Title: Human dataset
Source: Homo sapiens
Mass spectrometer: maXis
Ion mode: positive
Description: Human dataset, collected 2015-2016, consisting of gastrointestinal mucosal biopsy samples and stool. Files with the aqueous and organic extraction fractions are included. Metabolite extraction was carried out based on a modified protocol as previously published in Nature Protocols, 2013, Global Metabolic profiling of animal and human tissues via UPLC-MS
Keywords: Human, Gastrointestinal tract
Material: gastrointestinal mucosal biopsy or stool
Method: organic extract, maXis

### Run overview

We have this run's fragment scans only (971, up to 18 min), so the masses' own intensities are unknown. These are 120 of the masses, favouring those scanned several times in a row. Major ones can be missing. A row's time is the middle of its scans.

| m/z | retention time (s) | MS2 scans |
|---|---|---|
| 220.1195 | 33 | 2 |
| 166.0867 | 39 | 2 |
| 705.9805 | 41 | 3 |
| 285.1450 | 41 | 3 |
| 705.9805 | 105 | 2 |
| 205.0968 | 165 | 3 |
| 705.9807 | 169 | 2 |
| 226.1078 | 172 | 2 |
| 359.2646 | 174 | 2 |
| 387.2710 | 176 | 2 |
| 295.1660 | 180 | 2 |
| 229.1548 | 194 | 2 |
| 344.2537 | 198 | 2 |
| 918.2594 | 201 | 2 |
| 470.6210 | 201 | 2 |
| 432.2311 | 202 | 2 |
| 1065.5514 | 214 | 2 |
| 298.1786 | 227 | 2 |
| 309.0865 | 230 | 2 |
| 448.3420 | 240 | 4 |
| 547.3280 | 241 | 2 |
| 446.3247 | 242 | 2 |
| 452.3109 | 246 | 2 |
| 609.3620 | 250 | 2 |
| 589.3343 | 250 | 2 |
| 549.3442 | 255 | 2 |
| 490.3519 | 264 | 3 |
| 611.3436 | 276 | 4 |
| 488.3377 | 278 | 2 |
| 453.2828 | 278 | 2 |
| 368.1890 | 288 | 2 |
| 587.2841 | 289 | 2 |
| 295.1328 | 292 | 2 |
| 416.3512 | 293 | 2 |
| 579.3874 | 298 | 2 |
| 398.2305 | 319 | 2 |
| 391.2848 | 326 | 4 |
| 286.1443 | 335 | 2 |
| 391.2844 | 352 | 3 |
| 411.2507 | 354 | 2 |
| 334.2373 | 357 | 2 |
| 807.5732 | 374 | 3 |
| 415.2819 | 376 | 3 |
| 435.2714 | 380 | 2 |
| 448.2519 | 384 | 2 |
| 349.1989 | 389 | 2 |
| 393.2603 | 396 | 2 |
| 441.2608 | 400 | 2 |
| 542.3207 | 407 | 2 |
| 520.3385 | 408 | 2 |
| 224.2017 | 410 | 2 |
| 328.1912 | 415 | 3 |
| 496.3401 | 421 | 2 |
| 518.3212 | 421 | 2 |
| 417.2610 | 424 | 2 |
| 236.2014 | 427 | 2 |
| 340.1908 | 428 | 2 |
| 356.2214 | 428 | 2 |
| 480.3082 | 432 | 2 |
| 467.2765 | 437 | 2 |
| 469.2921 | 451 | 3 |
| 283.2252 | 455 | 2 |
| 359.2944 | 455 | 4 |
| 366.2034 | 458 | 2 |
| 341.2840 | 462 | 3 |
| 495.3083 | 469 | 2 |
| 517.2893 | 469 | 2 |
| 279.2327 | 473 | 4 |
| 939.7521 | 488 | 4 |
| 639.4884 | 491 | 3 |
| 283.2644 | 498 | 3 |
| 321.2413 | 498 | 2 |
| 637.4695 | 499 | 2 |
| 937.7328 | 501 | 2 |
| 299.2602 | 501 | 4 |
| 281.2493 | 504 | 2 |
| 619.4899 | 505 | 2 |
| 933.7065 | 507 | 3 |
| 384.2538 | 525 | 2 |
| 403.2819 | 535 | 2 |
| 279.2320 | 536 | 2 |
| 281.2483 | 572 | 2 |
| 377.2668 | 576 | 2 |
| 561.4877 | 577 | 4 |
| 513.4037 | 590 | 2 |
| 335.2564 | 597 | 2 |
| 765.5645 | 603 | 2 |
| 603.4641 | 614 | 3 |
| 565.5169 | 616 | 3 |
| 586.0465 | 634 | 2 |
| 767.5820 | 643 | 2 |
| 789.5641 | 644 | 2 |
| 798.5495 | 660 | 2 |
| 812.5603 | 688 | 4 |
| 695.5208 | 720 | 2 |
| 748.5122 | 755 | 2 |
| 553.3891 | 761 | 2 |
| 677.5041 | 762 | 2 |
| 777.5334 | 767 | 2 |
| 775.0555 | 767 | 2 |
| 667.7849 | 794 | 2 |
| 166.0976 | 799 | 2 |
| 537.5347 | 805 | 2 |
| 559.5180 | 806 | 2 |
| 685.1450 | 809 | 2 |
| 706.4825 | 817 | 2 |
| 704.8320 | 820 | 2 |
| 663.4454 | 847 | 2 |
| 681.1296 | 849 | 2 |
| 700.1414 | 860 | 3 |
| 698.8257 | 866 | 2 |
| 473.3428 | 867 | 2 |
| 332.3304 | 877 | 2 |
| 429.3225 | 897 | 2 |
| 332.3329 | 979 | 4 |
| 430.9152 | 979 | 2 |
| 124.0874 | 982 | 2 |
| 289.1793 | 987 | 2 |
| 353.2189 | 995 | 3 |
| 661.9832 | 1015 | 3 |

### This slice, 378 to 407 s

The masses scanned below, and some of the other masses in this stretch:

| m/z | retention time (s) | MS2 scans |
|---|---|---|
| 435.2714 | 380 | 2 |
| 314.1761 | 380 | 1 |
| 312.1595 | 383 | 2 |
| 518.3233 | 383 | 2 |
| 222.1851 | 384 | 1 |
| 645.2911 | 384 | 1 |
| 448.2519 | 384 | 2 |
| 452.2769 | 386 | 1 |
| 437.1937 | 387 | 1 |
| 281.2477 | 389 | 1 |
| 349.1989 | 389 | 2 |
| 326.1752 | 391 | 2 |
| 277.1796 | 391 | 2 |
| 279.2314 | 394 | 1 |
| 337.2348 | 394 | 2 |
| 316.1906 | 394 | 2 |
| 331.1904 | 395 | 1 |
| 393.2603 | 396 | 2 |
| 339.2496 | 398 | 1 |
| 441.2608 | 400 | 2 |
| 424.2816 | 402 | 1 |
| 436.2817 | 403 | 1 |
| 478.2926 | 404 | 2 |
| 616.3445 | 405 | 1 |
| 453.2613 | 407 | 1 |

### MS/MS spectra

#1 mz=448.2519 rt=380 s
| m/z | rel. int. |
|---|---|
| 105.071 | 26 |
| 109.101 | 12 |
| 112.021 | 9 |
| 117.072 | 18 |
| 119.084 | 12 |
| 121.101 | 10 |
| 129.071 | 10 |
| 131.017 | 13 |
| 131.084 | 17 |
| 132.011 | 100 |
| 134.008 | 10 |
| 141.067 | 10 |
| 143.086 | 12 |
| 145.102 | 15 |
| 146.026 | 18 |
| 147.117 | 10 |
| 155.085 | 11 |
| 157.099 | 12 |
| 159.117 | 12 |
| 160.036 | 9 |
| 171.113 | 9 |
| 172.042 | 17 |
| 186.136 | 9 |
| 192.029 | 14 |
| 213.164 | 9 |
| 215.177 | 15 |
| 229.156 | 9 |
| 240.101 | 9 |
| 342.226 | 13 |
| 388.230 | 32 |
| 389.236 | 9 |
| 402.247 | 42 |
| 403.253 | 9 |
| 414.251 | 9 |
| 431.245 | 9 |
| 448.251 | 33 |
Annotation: Mass differences fit CH2O2 to 402.247, C2H4O2 to 388.230. By mass alone: 159.117 C12H15+, 155.085 C12H11+, 147.117 C11H15+, 145.102 C11H13+, 143.086 C11H11+, 121.101 C9H13+. No formula scored well. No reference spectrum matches.

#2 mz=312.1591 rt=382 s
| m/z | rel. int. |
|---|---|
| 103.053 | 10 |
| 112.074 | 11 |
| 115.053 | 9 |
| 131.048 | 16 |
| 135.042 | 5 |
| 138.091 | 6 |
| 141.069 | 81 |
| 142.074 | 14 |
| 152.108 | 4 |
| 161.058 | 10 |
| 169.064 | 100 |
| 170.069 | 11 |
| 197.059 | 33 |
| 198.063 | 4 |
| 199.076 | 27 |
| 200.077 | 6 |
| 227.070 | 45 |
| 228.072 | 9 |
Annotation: Composition C19H22NO3+; not identified further.
Annotated peaks: 103.053 = C8H7+; 115.053 = C9H7+ (C10H15NO3 lost); 131.048 = C9H7O+ (C10H15NO2 lost); 138.091 = C8H12NO+ (C11H10O2 lost); 141.069 = C11H9+ (C8H13NO3 lost); 152.108 = C9H14NO+ (C10H8O2 lost); 161.058 = C10H9O2+ (C9H13NO lost); 169.064 = C12H9O+ (C7H13NO2 lost); 197.059 = C13H9O2+ (C6H13NO lost); 199.076 = C13H11O2+ (C6H11NO lost); 227.070 = C14H11O3+ (C5H11N lost)

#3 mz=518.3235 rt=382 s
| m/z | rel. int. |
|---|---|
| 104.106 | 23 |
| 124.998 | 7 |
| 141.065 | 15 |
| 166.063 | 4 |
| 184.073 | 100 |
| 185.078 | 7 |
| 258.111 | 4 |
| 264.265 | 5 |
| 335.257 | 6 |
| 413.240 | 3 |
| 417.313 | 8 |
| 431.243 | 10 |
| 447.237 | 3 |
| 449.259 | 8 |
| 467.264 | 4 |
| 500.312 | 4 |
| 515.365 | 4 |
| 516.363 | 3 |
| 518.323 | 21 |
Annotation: Lipid: LPC 18:3 (C26H48NO7P, [M+H]+). Double-bond position and branching are not determined.
Annotated peaks: 104.106 = C5H14NO+; 124.998 = C2H6O4P+; 184.073 = C5H15NO4P+; 335.257 = C21H35O3+ (C5H14NO4P lost); 417.313 = C23H46O4P+ (C3H3NO3 lost); 518.323 = C26H49NO7P+ precursor

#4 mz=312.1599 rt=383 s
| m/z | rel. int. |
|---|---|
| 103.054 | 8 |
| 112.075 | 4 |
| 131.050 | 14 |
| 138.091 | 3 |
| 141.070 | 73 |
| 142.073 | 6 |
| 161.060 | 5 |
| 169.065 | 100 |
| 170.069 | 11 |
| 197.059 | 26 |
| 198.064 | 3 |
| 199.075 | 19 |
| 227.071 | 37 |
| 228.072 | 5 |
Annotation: Composition C19H22NO3+; not identified further.
Annotated peaks: 103.054 = C8H7+; 131.050 = C9H7O+ (C10H15NO2 lost); 141.070 = C11H9+ (C8H13NO3 lost); 161.060 = C10H9O2+ (C9H13NO lost); 169.065 = C12H9O+ (C7H13NO2 lost); 197.059 = C13H9O2+ (C6H13NO lost); 199.075 = C13H11O2+ (C6H11NO lost); 227.071 = C14H11O3+ (C5H11N lost)

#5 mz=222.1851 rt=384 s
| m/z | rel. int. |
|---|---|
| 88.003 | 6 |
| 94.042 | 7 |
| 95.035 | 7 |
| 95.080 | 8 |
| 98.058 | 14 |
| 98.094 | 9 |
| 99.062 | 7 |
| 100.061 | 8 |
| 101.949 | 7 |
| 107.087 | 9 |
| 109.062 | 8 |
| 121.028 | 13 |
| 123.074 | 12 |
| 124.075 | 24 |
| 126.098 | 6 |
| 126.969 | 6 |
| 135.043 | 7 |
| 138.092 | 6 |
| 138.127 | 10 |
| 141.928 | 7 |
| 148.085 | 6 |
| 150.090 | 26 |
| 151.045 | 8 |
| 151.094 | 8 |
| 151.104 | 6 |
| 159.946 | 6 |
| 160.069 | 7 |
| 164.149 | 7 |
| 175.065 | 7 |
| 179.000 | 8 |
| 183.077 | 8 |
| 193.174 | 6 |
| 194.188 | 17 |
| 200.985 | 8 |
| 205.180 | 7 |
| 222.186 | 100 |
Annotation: Composition C14H24NO+; not identified further.

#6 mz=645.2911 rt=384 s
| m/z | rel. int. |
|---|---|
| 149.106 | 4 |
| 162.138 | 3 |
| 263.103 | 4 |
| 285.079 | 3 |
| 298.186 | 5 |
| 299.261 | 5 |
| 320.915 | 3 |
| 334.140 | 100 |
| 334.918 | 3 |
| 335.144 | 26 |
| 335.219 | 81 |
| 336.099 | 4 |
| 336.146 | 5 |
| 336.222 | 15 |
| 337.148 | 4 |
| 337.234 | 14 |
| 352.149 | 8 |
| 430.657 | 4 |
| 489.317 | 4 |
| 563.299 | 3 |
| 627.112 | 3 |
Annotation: [2M+Na]+ of C19H21NO3; best candidate, uncertain: Piperettine, O=C(C=CC=CC=Cc1ccc2c(c1)OCO2)N1CCCCC1. This ion alone may not settle the call.
Annotated peaks: 352.149 = C19H23NNaO4+

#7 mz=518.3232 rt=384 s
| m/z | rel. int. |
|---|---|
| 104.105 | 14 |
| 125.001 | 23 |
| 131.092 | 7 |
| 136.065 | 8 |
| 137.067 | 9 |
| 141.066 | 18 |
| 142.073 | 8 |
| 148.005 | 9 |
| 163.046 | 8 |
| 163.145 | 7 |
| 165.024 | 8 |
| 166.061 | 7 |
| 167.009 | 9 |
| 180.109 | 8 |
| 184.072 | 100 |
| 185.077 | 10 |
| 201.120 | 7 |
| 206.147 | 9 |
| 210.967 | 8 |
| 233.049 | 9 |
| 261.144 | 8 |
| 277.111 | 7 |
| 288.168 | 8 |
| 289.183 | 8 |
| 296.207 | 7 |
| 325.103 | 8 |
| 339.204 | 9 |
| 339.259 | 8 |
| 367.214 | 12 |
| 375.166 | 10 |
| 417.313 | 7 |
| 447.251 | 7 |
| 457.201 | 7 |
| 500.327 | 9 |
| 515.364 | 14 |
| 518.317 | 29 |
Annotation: Composition C26H49NO7P+; not identified further. Likely class: Glycerophospholipids.
Annotated peaks: 125.001 = C2H6O4P+; 141.066 = C4H14O3P+; 166.061 = C5H13NO3P+; 167.009 = C4H8O5P+; 184.072 = C5H15NO4P+; 417.313 = C23H46O4P+ (C3H3NO3 lost); 447.251 = C22H40O7P+ (C4H9N lost); 518.317 = C26H49NO7P+ precursor

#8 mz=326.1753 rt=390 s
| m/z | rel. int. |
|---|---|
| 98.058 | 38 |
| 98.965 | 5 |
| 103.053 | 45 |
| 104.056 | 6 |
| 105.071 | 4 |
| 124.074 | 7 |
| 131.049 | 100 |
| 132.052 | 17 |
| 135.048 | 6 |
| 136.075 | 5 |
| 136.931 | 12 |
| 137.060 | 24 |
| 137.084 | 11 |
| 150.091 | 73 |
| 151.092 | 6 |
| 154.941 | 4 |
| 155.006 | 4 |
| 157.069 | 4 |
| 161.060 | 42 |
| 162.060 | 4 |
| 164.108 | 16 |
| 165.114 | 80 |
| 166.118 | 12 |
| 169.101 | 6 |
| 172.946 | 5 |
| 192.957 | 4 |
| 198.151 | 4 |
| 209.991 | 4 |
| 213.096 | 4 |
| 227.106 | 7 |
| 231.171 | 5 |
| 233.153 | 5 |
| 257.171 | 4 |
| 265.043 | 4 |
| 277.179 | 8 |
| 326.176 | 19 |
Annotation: [M+H]+ of C20H23NO3; a weak lead is O=C(C=CC=CCCC=Cc1ccc2c(c1)OCO2)N1CCCC1 or something close to it.
Chance of each structure for C20H23NO3 [M+H]+: O=C(C=CC=CCCC=Cc1ccc2c(c1)OCO2)N1CCCC1, p=36%; none of these, p=64%
Annotated peaks: 103.053 = C8H7+; 124.074 = C7H10NO+; 131.049 = C9H7O+ (C11H17NO2 lost); 136.075 = C8H10NO+ (C12H14O2 lost); 137.060 = C8H9O2+ (C12H15NO lost); 150.091 = C9H12NO+ (C11H12O2 lost); 161.060 = C10H9O2+ (C10H15NO lost); 164.108 = C10H14NO+ (C10H10O2 lost); 169.101 = C13H13+ (C7H11NO3 lost); 227.106 = C15H15O2+ (C5H9NO lost); 233.153 = C15H21O2+ (C5H3NO lost); 326.176 = C20H24NO3+ precursor

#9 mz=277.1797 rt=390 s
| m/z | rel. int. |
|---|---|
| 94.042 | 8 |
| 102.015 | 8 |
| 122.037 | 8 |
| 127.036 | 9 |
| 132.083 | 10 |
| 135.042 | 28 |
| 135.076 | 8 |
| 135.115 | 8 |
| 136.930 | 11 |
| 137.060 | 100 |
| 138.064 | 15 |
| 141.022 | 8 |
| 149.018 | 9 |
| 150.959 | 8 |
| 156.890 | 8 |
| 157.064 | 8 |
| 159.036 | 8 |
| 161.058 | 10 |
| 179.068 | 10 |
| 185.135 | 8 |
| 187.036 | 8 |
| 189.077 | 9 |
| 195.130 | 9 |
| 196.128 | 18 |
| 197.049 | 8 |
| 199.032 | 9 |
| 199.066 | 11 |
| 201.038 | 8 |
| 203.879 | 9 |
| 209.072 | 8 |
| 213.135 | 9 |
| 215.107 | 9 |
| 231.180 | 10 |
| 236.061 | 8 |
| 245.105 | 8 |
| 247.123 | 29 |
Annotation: [M+H]+ of C17H24O3; a weak lead is shogaol, CCCCCC=CC(=O)CCc1ccc(O)c(OC)c1 or something close to it.

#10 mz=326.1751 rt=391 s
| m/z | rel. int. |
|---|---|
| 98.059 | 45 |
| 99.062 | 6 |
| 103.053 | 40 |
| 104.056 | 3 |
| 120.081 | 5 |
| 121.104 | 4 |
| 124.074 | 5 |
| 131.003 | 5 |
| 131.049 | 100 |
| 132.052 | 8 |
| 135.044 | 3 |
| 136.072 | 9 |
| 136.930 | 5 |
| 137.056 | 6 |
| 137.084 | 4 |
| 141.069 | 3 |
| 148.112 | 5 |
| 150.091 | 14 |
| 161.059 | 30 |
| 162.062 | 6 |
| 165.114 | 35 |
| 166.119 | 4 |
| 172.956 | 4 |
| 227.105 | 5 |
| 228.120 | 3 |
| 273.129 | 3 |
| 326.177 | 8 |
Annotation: [M+H]+ of C20H23NO3; a weak lead is O=C(C=CC=CCCC=Cc1ccc2c(c1)OCO2)N1CCCC1 or something close to it. Likely class: Benzodioxoles.
Chance of each structure for C20H23NO3 [M+H]+: O=C(C=CC=CCCC=Cc1ccc2c(c1)OCO2)N1CCCC1, p=39%; none of these, p=61%
Annotated peaks: 98.059 = C5H8NO+; 103.053 = C8H7+; 120.081 = C8H10N+; 124.074 = C7H10NO+; 131.049 = C9H7O+ (C11H17NO2 lost); 148.112 = C10H14N+ (C10H10O3 lost); 150.091 = C9H12NO+ (C11H12O2 lost); 161.059 = C10H9O2+ (C10H15NO lost); 227.105 = C15H15O2+ (C5H9NO lost); 326.177 = C20H24NO3+ precursor

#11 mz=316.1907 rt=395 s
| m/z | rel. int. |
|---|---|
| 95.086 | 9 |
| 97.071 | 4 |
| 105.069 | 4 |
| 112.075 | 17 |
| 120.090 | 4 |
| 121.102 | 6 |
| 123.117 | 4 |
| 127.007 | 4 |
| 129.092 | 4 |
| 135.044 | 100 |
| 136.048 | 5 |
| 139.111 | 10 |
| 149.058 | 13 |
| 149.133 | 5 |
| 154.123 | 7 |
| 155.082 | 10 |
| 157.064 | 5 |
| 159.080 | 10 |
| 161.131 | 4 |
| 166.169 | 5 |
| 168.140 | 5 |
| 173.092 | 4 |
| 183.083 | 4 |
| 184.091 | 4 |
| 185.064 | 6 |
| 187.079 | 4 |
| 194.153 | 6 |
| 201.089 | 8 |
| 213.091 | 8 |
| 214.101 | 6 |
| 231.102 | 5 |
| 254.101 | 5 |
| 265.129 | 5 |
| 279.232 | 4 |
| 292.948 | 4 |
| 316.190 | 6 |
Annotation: [M+H]+ of C19H25NO3, probably piperettine, O=C(CCCCC=Cc1ccc2c(c1)OCO2)N1CCCCC1.
Chance of each structure for C19H25NO3 [M+H]+: piperettine, O=C(CCCCC=Cc1ccc2c(c1)OCO2)N1CCCCC1, p=74%; none of these, p=26%
Annotated peaks: 95.086 = C7H11+; 105.069 = C8H9+; 112.075 = C6H10NO+ from *C(=O)N1CCCCC1; 121.102 = C9H13+ (C10H13NO3 lost); 123.117 = C9H15+ (C10H11NO3 lost); 135.044 = C8H7O2+ (C11H19NO lost); 139.111 = C9H15O+ (C10H11NO2 lost); 149.133 = C11H17+ (C8H9NO3 lost); 154.123 = C9H16NO+ from *CCCC(=O)N1CCCCC1; 157.064 = C11H9O+ (C8H17NO2 lost); 159.080 = C11H11O+ (C8H15NO2 lost); 161.131 = C12H17+ (C7H9NO3 lost); 194.153 = C12H20NO+ from *C=CCCCCC(=O)N1CCCCC1; 201.089 = C13H13O2+ (C6H13NO lost); 213.091 = C14H13O2+ (C5H13NO lost); 231.102 = C14H15O3+ from *C(=O)CCCCC=Cc1ccc2c(c1)OCO2; 316.190 = C19H26NO3+ precursor

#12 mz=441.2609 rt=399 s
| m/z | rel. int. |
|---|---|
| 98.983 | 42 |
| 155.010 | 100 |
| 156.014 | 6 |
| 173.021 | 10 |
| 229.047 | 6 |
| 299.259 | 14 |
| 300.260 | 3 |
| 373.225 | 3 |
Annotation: Tentative composition C20H42O8P+.
Annotated peaks: 98.983 = H4O4P+; 155.010 = C3H8O5P+; 173.021 = C3H10O6P+; 299.259 = C18H35O3+ (C2H7O5P lost)

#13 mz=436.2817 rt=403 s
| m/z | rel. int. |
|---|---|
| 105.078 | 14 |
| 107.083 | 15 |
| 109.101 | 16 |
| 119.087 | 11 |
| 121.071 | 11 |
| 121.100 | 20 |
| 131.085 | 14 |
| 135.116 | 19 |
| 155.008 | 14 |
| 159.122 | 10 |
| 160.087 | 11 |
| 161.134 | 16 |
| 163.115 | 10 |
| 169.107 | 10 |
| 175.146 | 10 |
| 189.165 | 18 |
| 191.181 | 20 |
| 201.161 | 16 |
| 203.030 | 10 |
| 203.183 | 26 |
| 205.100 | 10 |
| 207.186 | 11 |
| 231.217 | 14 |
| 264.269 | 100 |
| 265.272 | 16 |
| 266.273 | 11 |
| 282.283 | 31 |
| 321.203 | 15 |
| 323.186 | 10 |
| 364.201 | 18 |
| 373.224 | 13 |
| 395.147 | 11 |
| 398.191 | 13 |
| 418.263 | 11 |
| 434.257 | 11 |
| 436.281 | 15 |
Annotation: Tentative composition C21H43NO6P+. This ion alone may not settle the call.

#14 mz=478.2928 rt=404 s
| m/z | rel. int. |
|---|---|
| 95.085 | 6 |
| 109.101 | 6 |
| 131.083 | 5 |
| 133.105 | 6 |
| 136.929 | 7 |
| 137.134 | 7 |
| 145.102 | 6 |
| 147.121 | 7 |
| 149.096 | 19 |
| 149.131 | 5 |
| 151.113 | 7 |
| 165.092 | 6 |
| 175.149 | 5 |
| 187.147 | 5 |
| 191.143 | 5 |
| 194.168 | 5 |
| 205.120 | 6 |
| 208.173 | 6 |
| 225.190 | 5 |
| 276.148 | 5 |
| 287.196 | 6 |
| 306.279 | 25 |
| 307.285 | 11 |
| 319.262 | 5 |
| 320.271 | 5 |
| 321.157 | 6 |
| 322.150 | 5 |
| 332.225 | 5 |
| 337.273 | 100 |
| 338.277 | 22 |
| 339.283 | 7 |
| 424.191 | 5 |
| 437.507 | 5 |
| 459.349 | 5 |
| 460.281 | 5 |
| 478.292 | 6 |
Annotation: Fragments are those of a lysophosphatidylethanolamine. Mass fits LPE 18:2, C23H44NO7P, as [M+H]+.
Annotated peaks: 95.085 = C7H11+; 109.101 = C8H13+; 137.134 = C10H17+; 145.102 = C11H13+; 149.096 = C10H13O+; 149.131 = C11H17+; 165.092 = C10H13O2+; 175.149 = C13H19+; 187.147 = C14H19+; 191.143 = C13H19O+; 306.279 = C20H36NO+ (C3H9O6P lost); 319.262 = C21H35O2+; 337.273 = C21H37O3+ (C2H8NO4P lost); 460.281 = C23H43NO6P+ (H2O lost); 478.292 = C23H45NO7P+ precursor

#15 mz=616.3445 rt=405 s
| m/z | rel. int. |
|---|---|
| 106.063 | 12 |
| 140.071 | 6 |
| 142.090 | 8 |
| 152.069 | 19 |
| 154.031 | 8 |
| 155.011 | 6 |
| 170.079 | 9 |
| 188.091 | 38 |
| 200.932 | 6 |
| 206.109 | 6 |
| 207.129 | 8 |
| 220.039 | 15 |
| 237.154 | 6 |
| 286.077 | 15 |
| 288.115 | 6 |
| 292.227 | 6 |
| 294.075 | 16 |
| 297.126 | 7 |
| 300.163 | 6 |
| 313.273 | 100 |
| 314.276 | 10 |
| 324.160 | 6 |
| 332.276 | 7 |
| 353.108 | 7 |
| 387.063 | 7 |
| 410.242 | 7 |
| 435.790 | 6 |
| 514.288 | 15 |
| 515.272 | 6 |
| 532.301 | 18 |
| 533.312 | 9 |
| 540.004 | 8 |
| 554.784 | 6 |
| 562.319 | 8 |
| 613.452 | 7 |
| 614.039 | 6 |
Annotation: Tentative composition C27H55NO12P+.
Chance of each structure for C27H54NO12P [M+H]+: CCCCCCCCCCCCCCCC(=O)OCC(O)COP(=O)(O)OCCNCC1(O)OCC(O)C(O)C1O, p=16%; CCCCCCCCCCCCCCCC(=O)OC(CO)COP(=O)(O)OCCNCC1(O)OCC(O)C(O)C1O, p=11%; none of these, p=73%
Annotated peaks: 140.071 = C7H10NO2+; 152.069 = C8H10NO2+; 155.011 = C3H8O5P+; 170.079 = C8H12NO3+; 188.091 = C8H14NO4+; 292.227 = C18H30NO2+; 313.273 = C19H37O3+; 324.160 = C20H22NO3+; 332.276 = C18H38NO4+; 532.301 = C26H47NO8P+

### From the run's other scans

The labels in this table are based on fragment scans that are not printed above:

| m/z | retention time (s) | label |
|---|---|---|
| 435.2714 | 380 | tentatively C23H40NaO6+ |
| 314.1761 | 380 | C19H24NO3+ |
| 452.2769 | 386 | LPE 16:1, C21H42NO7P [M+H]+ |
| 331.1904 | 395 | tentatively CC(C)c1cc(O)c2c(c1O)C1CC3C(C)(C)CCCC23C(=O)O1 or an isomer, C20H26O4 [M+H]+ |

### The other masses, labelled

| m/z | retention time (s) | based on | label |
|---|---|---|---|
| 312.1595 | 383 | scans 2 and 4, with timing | probably [M+H]+ of the molecule that gives 645.2911 (tentatively Piperettine) |
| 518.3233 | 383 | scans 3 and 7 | LPC 18:3, C26H48NO7P [M+H]+ |
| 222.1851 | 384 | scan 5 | probably C14H24NO+ |
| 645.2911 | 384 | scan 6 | tentatively Piperettine, C19H21NO3 [2M+Na]+ |
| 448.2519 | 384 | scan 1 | no label |
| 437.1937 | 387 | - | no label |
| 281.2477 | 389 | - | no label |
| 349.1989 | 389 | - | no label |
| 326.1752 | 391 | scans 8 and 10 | tentatively O=C(C=CC=CCCC=Cc1ccc2c(c1)OCO2)N1CCCC1 or an isomer, C20H23NO3 [M+H]+ |
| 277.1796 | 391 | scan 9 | tentatively shogaol or an isomer, C17H24O3 [M+H]+ |
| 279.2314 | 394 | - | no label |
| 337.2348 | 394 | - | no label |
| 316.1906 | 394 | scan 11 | likely piperettine, C19H25NO3 [M+H]+ |
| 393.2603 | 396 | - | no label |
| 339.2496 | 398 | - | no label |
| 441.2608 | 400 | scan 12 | tentatively C20H42O8P+ |
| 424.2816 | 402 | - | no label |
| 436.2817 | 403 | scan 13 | tentatively C21H43NO6P+ |
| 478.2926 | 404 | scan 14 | LPE 18:2, C23H44NO7P [M+H]+ |
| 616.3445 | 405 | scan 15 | tentatively C27H55NO12P+ |
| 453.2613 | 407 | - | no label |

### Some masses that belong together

- At 384 s, 2 masses probably come from one molecule, tentatively Piperettine (C19H21NO3): 645.2911 [2M+Na]+ and 312.1595 [M+H]+.